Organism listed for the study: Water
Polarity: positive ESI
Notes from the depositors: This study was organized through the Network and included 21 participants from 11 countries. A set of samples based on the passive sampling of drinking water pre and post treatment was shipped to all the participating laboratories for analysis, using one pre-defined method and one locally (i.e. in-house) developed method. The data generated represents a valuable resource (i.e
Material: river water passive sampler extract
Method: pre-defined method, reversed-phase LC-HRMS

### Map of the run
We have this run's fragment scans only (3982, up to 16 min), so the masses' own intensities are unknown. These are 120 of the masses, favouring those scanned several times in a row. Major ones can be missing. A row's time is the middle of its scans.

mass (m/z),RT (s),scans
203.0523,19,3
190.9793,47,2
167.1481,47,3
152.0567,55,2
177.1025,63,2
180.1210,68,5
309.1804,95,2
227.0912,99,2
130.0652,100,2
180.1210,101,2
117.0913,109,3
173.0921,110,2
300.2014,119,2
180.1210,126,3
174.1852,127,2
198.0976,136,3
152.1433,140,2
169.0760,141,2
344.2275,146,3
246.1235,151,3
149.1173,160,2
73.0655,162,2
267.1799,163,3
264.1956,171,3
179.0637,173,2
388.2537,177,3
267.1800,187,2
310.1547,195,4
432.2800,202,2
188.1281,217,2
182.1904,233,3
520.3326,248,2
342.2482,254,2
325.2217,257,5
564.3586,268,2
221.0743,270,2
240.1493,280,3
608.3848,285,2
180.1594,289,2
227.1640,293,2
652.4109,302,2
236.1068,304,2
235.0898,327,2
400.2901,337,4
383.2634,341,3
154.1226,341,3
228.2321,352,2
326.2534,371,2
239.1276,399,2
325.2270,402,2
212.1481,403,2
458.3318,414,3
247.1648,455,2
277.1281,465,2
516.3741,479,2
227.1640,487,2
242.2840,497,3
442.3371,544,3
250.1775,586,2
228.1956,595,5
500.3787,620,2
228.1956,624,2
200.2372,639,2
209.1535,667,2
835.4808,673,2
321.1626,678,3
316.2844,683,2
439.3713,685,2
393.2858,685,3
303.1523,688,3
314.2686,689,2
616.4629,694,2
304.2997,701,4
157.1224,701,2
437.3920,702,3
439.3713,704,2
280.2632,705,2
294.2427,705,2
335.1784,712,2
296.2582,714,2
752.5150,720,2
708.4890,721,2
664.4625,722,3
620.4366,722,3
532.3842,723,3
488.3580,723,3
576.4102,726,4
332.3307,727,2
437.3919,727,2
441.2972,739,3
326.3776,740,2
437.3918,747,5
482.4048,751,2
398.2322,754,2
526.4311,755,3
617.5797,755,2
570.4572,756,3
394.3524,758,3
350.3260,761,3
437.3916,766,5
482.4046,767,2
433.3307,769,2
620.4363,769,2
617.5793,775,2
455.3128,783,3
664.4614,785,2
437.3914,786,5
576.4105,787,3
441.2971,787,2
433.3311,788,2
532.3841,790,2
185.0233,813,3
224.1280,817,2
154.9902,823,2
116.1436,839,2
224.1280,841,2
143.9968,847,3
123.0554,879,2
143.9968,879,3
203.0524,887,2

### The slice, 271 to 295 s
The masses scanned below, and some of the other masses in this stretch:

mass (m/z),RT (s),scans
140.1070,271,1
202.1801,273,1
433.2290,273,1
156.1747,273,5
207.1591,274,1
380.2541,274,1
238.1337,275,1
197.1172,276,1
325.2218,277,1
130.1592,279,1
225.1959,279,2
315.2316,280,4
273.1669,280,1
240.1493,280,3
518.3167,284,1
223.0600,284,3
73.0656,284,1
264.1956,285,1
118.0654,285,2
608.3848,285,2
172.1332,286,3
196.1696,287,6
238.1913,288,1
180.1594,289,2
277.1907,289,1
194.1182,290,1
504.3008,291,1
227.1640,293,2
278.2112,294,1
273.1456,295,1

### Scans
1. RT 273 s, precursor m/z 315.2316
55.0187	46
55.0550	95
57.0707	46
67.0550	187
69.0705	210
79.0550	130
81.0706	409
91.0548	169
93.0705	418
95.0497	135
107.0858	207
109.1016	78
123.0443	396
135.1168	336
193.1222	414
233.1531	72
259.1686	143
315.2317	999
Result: C21H31O2+; most likely C21H30O2 as [M+H]+. No structure assigned. Estimated probability 0.97.
Peaks: 315.2317 = C21H31O2+ (precursor) | 193.1222 = C12H17O2+ | 135.1168 = C10H15+ | 123.0443 = C7H7O2+ | 109.1016 = C8H13+ | 107.0858 = C8H11+ | 95.0497 = C6H7O+ | 93.0705 = C7H9+ | 91.0548 = C7H7+ | 81.0706 = C6H9+ | 79.0550 = C6H7+ | 69.0705 = C5H9+ | 67.0550 = C5H7+ | 57.0707 = C4H9+ | 55.0550 = C4H7+ | 55.0187 = C3H3O+
Possible structures for C21H30O2 [M+H]+ (probability): 0.16 delta9-Tetrahydrocannabinol, CCCCCc1cc(O)c2c(c1)OC(C)(C)C1CCC(C)=CC21 | 0.14 Cannabidiol, C=C(C)C1CCC(C)=CC1c1c(O)cc(CCCCC)cc1O | 0.04 C=C(C)C1CC(C)C=CC1c1c(O)cc(CCCCC)cc1O | 0.04 C=C(C)C1CCC=C(C)C1c1c(O)cc(CCCCC)cc1O | 0.62 none of these

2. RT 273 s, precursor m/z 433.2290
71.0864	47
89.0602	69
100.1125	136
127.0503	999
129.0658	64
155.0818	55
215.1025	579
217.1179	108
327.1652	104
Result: Low-mass fragments fit 155.0818 C7H11N2O2+, 129.0658 C5H9N2O2+, 127.0503 C5H7N2O2+, 100.1125 C6H14N+, 89.0602 C4H9O2+. No formula scored well. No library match.

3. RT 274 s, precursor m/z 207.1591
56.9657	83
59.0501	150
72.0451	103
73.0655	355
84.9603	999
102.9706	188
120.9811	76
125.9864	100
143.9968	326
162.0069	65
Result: C10H23O4+; most likely C10H22O4 as [M+H]+. No structure assigned. Some main peaks are unassigned, so the spectrum may be mixed.

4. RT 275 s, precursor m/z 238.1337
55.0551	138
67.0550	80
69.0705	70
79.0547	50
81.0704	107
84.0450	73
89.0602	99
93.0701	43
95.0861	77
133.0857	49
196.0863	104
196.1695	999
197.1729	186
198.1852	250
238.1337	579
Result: Losses from the precursor: C3H6 to 196.0863. Low-mass fragments fit 95.0861 C7H11+, 89.0602 C4H9O2+, 81.0704 C6H9+, 79.0547 C6H7+. No formula scored well. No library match.

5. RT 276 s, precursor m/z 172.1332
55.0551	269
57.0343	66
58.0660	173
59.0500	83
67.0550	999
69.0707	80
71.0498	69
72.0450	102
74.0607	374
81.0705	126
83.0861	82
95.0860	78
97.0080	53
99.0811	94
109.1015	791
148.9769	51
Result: Ion formula C9H18NO2+; adduct and structure open. Estimated probability 1.00.
Peaks: 109.1015 = C8H13+ loss of CH5NO2 | 99.0811 = C6H11O+ loss of C3H7NO | 95.0860 = C7H11+ loss of C2H7NO2 | 83.0861 = C6H11+ loss of C3H7NO2 | 81.0705 = C6H9+ loss of C3H9NO2 | 71.0498 = C4H7O+ | 69.0707 = C5H9+ | 67.0550 = C5H7+ | 59.0500 = C3H7O+ | 57.0343 = C3H5O+ | 55.0551 = C4H7+

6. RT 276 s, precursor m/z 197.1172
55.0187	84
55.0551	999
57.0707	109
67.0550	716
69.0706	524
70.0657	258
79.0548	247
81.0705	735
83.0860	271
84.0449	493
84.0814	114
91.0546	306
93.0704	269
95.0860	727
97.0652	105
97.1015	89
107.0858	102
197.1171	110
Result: Low-mass fragments fit 107.0858 C8H11+, 97.1015 C7H13+, 97.0652 C6H9O+, 95.0860 C7H11+, 93.0704 C7H9+, 91.0546 C7H7+, 83.0860 C6H11+, 81.0705 C6H9+, 79.0548 C6H7+. No formula scored well. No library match.

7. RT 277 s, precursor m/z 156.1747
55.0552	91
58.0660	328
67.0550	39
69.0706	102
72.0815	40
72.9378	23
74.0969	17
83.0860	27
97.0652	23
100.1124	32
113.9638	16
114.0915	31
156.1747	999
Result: Ion formula C10H22N+; adduct and structure open. Estimated probability 0.99.
Peaks: 156.1747 = C10H22N+ (precursor) | 100.1124 = C6H14N+ loss of C4H8 | 83.0860 = C6H11+ loss of C4H11N | 74.0969 = C4H12N+ loss of C6H10 | 72.0815 = C4H10N+ loss of C6H12 | 69.0706 = C5H9+ loss of C5H13N | 67.0550 = C5H7+ | 58.0660 = C3H8N+ loss of C7H14 | 55.0552 = C4H7+

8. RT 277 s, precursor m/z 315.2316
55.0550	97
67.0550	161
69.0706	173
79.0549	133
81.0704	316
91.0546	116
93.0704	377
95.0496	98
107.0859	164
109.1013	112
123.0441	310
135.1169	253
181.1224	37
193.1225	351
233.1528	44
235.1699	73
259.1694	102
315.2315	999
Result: C21H31O2+; most likely C21H30O2 as [M+H]+. No structure assigned. Estimated probability 0.97.
Peaks: 315.2315 = C21H31O2+ (precursor) | 259.1694 = C17H23O2+ loss of C4H8 | 235.1699 = C15H23O2+ loss of C6H8 | 193.1225 = C12H17O2+ | 181.1224 = C11H17O2+ | 135.1169 = C10H15+ | 123.0441 = C7H7O2+ | 109.1013 = C8H13+ | 107.0859 = C8H11+ | 95.0496 = C6H7O+ | 93.0704 = C7H9+ | 91.0546 = C7H7+ | 81.0704 = C6H9+ | 79.0549 = C6H7+ | 69.0706 = C5H9+ | 67.0550 = C5H7+ | 55.0550 = C4H7+
Possible structures for C21H30O2 [M+H]+ (probability): 0.16 delta9-Tetrahydrocannabinol, CCCCCc1cc(O)c2c(c1)OC(C)(C)C1CCC(C)=CC21 | 0.14 Cannabidiol, C=C(C)C1CCC(C)=CC1c1c(O)cc(CCCCC)cc1O | 0.04 C=C(C)C1CC(C)C=CC1c1c(O)cc(CCCCC)cc1O | 0.04 C=C(C)C1CCC=C(C)C1c1c(O)cc(CCCCC)cc1O | 0.62 none of these

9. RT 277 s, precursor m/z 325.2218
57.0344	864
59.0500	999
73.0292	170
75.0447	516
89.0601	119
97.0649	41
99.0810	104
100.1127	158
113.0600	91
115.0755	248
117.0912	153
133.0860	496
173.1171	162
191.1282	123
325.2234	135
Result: C15H33O7+; most likely C15H32O7 as [M+H]+. No structure assigned. Estimated probability 0.93.
Peaks: 325.2234 = C15H33O7+ (precursor) | 191.1282 = C9H19O4+ | 173.1171 = C9H17O3+ | 133.0860 = C6H13O3+ | 117.0912 = C6H13O2+ | 115.0755 = C6H11O2+ | 113.0600 = C6H9O2+ | 99.0810 = C6H11O+ | 97.0649 = C6H9O+ | 89.0601 = C4H9O2+ | 75.0447 = C3H7O2+ | 73.0292 = C3H5O2+ | 59.0500 = C3H7O+ | 57.0344 = C3H5O+
Possible structures for C15H32O7 [M+H]+ (probability): 0.12 CC(O)COCC(COCC(C)OCC(C)O)OCC(C)O | 0.05 CC(O)COC(C)COCC(O)COC(C)COC(C)CO | 0.83 none of these

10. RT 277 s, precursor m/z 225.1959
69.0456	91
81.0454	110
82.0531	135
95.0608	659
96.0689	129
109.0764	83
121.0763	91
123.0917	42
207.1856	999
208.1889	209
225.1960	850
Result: C13H25N2O+; most likely C13H24N2O as [M+H]+. No structure assigned. Estimated probability 0.99.
Peaks: 225.1960 = C13H25N2O+ (precursor) | 207.1856 = C13H23N2+ loss of H2O | 123.0917 = C7H11N2+ | 121.0763 = C7H9N2+ | 109.0764 = C6H9N2+ | 95.0608 = C5H7N2+ | 81.0454 = C4H5N2+ | 69.0456 = C3H5N2+
Possible structures for C13H24N2O [M+H]+ (probability): 0.31 1-(1H-imidazol-2-yl)decan-1-ol, CCCCCCCCCC(O)c1ncc[nH]1 | 0.69 none of these

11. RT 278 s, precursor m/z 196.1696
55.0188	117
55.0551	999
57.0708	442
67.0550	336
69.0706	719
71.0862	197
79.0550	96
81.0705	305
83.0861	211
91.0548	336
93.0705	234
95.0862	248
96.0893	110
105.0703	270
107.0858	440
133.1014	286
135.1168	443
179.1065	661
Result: Ion formula C12H22NO+; adduct and structure open. Estimated probability 0.93.
Peaks: 135.1168 = C10H15+ loss of C2H7NO | 133.1014 = C10H13+ | 107.0858 = C8H11+ loss of C4H11NO | 105.0703 = C8H9+ | 95.0862 = C7H11+ | 93.0705 = C7H9+ | 91.0548 = C7H7+ | 83.0861 = C6H11+ | 81.0705 = C6H9+ | 79.0550 = C6H7+ | 71.0862 = C5H11+ | 69.0706 = C5H9+ | 67.0550 = C5H7+ | 57.0708 = C4H9+ | 55.0551 = C4H7+ | 55.0188 = C3H3O+

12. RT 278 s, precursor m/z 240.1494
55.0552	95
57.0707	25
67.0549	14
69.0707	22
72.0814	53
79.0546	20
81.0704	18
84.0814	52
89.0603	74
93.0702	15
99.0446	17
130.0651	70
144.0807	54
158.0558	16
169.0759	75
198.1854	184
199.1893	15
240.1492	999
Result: Ion formula C15H18N3+; adduct and structure open. A better scan would help confirm this. Estimated probability 0.94.
Peaks: 240.1492 = C15H18N3+ (precursor) | 169.0759 = C11H9N2+ loss of C4H9N | 144.0807 = C10H10N+ loss of C5H8N2 | 130.0651 = C9H8N+ | 93.0702 = C7H9+ | 84.0814 = C5H10N+ | 81.0704 = C6H9+ | 79.0546 = C6H7+ | 72.0814 = C4H10N+ | 69.0707 = C5H9+ | 67.0549 = C5H7+ | 57.0707 = C4H9+ | 55.0552 = C4H7+

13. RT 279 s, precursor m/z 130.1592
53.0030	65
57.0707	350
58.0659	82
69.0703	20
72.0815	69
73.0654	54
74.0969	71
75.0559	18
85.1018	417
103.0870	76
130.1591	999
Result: Ion formula C8H20N+; adduct and structure open. Estimated probability 0.97.
Peaks: 130.1591 = C8H20N+ (precursor) | 85.1018 = C6H13+ loss of C2H7N | 74.0969 = C4H12N+ loss of C4H8 | 72.0815 = C4H10N+ loss of C4H10 | 69.0703 = C5H9+ | 58.0659 = C3H8N+ loss of C5H12 | 57.0707 = C4H9+ loss of C4H11N

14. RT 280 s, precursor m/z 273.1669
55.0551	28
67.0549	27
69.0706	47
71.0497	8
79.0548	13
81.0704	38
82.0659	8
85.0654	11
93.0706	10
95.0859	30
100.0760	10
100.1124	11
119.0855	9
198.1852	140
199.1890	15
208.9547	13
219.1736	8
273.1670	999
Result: C12H26NaO5+; most likely C12H26O5 as [M+Na]+. No structure assigned. Estimated probability 0.86. Likely class: Organooxygen compounds. Another ion of the same compound would help confirm this.
Peaks: 273.1670 = C12H26NaO5+ (precursor) | 119.0855 = C9H11+ | 95.0859 = C7H11+ | 93.0706 = C7H9+ | 85.0654 = C5H9O+ | 81.0704 = C6H9+ | 79.0548 = C6H7+ | 71.0497 = C4H7O+ | 69.0706 = C5H9+ | 67.0549 = C5H7+ | 55.0551 = C4H7+

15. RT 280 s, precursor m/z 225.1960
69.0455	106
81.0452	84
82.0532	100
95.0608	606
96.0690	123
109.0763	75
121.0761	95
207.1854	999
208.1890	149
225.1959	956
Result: C13H25N2O+; most likely C13H24N2O as [M+H]+. No structure assigned. Estimated probability 0.99.
Peaks: 225.1959 = C13H25N2O+ (precursor) | 207.1854 = C13H23N2+ loss of H2O | 121.0761 = C7H9N2+ | 109.0763 = C6H9N2+ | 95.0608 = C5H7N2+ | 81.0452 = C4H5N2+ | 69.0455 = C3H5N2+
Possible structures for C13H24N2O [M+H]+ (probability): 0.31 1-(1H-imidazol-2-yl)decan-1-ol, CCCCCCCCCC(O)c1ncc[nH]1 | 0.69 none of these

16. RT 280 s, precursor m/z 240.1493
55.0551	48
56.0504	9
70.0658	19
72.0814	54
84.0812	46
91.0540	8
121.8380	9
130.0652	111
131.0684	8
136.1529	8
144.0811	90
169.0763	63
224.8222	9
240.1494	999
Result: Ion formula C15H18N3+; adduct and structure open. Estimated probability 0.96.
Peaks: 240.1494 = C15H18N3+ (precursor) | 169.0763 = C11H9N2+ loss of C4H9N | 144.0811 = C10H10N+ loss of C5H8N2 | 130.0652 = C9H8N+ | 91.0540 = C7H7+ | 84.0812 = C5H10N+ | 72.0814 = C4H10N+ | 70.0658 = C4H8N+ | 56.0504 = C3H6N+ | 55.0551 = C4H7+

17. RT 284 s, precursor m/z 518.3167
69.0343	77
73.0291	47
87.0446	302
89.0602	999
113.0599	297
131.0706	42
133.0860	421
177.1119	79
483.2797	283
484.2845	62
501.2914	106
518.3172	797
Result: C22H48NO12+; most likely C22H44O12 as [M+NH4]+. No structure assigned. Estimated probability 0.84.
Peaks: 518.3172 = C22H48NO12+ (precursor) | 501.2914 = C22H45O12+ loss of NH3 | 483.2797 = C22H43O11+ loss of H2O + NH3 | 177.1119 = C8H17O4+ | 133.0860 = C6H13O3+ | 131.0706 = C6H11O3+ | 113.0599 = C6H9O2+ | 89.0602 = C4H9O2+ | 87.0446 = C4H7O2+ | 73.0291 = C3H5O2+ | 69.0343 = C4H5O+
Possible structures for C22H44O12 [M+NH4]+ (probability): 0.17 COC(=O)CCOCCOCCOCCOCCOCCOCCOCCOCCOCCO | 0.04 O=CCOCCOCCOCCOCCOCCOCCOCCOCCOCCOCCO (in silico) | 0.79 none of these

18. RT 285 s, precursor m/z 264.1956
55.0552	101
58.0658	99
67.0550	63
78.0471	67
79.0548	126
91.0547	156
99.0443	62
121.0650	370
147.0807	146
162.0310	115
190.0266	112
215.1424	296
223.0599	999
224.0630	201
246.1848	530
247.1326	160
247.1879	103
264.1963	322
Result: Ion formula C16H26NO2+; adduct and structure open.

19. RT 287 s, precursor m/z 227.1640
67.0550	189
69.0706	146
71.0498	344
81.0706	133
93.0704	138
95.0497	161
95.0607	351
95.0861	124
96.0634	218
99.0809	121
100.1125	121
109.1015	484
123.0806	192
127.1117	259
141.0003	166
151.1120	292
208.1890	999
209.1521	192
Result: C13H23O3+; most likely C13H22O3 as [M+H]+. No structure assigned. Estimated probability 0.95.
Peaks: 151.1120 = C10H15O+ loss of C3H8O2 | 127.1117 = C8H15O+ | 123.0806 = C8H11O+ | 109.1015 = C8H13+ | 99.0809 = C6H11O+ | 95.0861 = C7H11+ | 95.0497 = C6H7O+ | 93.0704 = C7H9+ | 81.0706 = C6H9+ | 71.0498 = C4H7O+ | 69.0706 = C5H9+ | 67.0550 = C5H7+

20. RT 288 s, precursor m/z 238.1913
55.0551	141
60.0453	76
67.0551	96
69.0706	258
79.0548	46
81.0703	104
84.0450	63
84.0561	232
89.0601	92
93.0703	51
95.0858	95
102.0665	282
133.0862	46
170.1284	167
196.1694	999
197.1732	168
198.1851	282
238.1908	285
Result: Best ion formula, uncertain: C13H24N3O+. The call may need more than this one scan. Estimated probability 0.82.
Peaks: 238.1908 = C13H24N3O+ (precursor) | 198.1851 = C12H24NO+ loss of CN2 | 196.1694 = C12H22NO+ loss of CH2N2 | 170.1284 = C8H16N3O+ loss of C5H8 | 102.0665 = C3H8N3O+ | 95.0858 = C7H11+ | 93.0703 = C7H9+ | 84.0561 = C3H6N3+ | 84.0450 = C4H6NO+ | 81.0703 = C6H9+ | 79.0548 = C6H7+ | 69.0706 = C5H9+ | 67.0551 = C5H7+ | 60.0453 = C2H6NO+ | 55.0551 = C4H7+

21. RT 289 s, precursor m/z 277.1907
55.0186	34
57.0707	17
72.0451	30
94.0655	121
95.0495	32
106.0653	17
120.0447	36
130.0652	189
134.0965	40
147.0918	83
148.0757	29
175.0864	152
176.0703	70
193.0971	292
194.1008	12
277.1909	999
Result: C16H25N2O2+; most likely C16H24N2O2 as [M+H]+. No structure assigned. Estimated probability 0.87.
Peaks: 277.1909 = C16H25N2O2+ (precursor) | 193.0971 = C10H13N2O2+ loss of C6H12 | 176.0703 = C10H10NO2+ | 175.0864 = C10H11N2O+ | 148.0757 = C9H10NO+ | 147.0918 = C9H11N2+ | 134.0965 = C9H12N+ | 130.0652 = C9H8N+ | 120.0447 = C7H6NO+ | 106.0653 = C7H8N+ | 95.0495 = C6H7O+ | 94.0655 = C6H8N+ | 72.0451 = C3H6NO+ | 57.0707 = C4H9+ | 55.0186 = C3H3O+

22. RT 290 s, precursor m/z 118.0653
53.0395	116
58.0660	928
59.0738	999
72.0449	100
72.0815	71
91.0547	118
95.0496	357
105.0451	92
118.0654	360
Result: Ion formula C8H8N+; adduct and structure open.

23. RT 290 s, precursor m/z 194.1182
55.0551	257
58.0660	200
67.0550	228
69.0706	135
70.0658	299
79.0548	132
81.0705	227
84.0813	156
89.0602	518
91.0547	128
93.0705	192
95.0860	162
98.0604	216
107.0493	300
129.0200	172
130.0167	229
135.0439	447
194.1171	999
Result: Best ion formula, uncertain: C11H16NO2+. Estimated probability 0.56.
Peaks: 194.1171 = C11H16NO2+ (precursor) | 135.0439 = C8H7O2+ loss of C3H9N | 107.0493 = C7H7O+ loss of C4H9NO | 98.0604 = C5H8NO+ loss of C6H8O | 95.0860 = C7H11+ loss of C4H5NO2 | 93.0705 = C7H9+ | 91.0547 = C7H7+ | 84.0813 = C5H10N+ | 81.0705 = C6H9+ | 79.0548 = C6H7+ | 70.0658 = C4H8N+ | 69.0706 = C5H9+ | 67.0550 = C5H7+ | 58.0660 = C3H8N+ | 55.0551 = C4H7+

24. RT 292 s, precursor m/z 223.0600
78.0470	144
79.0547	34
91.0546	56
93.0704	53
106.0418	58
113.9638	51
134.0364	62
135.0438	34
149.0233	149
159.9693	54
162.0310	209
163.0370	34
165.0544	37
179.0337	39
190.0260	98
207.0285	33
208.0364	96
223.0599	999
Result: [M+H]+ of C11H10O5; a weak lead is Isofraxidin, COc1cc2ccc(=O)oc2c(OC)c1O or something close to it. Estimated probability 0.58.
Peaks: 223.0599 = C11H11O5+ (precursor) | 208.0364 = C10H8O5+• | 207.0285 = C10H7O5+ loss of CH4 | 190.0260 = C10H6O4+• | 179.0337 = C9H7O4+ loss of C2H4O | 165.0544 = C9H9O3+ loss of C2H2O2 | 162.0310 = C9H6O3+• | 149.0233 = C8H5O3+ loss of C3H6O2 | 135.0438 = C8H7O2+ loss of C3H4O3 | 134.0364 = C8H6O2+• | 106.0418 = C7H6O+• | 93.0704 = C7H9+ | 91.0546 = C7H7+ | 79.0547 = C6H7+ | 78.0470 = C6H6+•

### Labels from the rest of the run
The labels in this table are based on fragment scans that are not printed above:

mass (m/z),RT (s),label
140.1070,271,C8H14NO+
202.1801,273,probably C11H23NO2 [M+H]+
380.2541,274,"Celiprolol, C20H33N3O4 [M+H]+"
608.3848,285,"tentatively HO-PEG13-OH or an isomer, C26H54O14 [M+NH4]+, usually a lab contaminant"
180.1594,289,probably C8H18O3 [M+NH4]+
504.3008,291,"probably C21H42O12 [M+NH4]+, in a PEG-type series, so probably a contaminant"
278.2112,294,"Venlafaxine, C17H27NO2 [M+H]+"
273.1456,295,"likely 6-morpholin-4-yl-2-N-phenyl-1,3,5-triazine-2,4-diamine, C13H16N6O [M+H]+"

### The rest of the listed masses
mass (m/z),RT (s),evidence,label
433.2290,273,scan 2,unlabelled
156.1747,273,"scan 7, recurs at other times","C10H22N+ (perhaps background, or a peak's tail)"
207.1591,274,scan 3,probably C10H22O4 [M+H]+ (the spectrum may be mixed)
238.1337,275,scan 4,unlabelled
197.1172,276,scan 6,unlabelled
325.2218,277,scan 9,probably C15H32O7 [M+H]+
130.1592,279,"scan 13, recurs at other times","C8H20N+ (perhaps background, or a peak's tail)"
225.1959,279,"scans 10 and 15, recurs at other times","probably C13H24N2O [M+H]+ (perhaps background, or a peak's tail)"
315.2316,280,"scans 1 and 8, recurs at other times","probably C21H30O2 [M+H]+ (perhaps background, or a peak's tail)"
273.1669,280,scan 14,probably C12H26O5 [M+Na]+
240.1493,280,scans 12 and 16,probably C15H18N3+
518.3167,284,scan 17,"probably C22H44O12 [M+NH4]+, in a PEG-type series, so probably a contaminant"
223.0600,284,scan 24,"tentatively Isofraxidin or an isomer, C11H10O5 [M+H]+"
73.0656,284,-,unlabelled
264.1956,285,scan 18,probably C16H26NO2+
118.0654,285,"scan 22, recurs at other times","probably C8H8N+ (perhaps background, or a peak's tail)"
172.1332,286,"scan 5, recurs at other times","C9H18NO2+ (perhaps background, or a peak's tail)"
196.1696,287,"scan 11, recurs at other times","C12H22NO+ (perhaps background, or a peak's tail)"
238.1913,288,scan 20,tentatively C13H24N3O+
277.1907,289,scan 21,probably C16H24N2O2 [M+H]+
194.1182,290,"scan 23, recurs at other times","tentatively C11H16NO2+ (perhaps background, or a peak's tail)"
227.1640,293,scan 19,probably C13H22O3 [M+H]+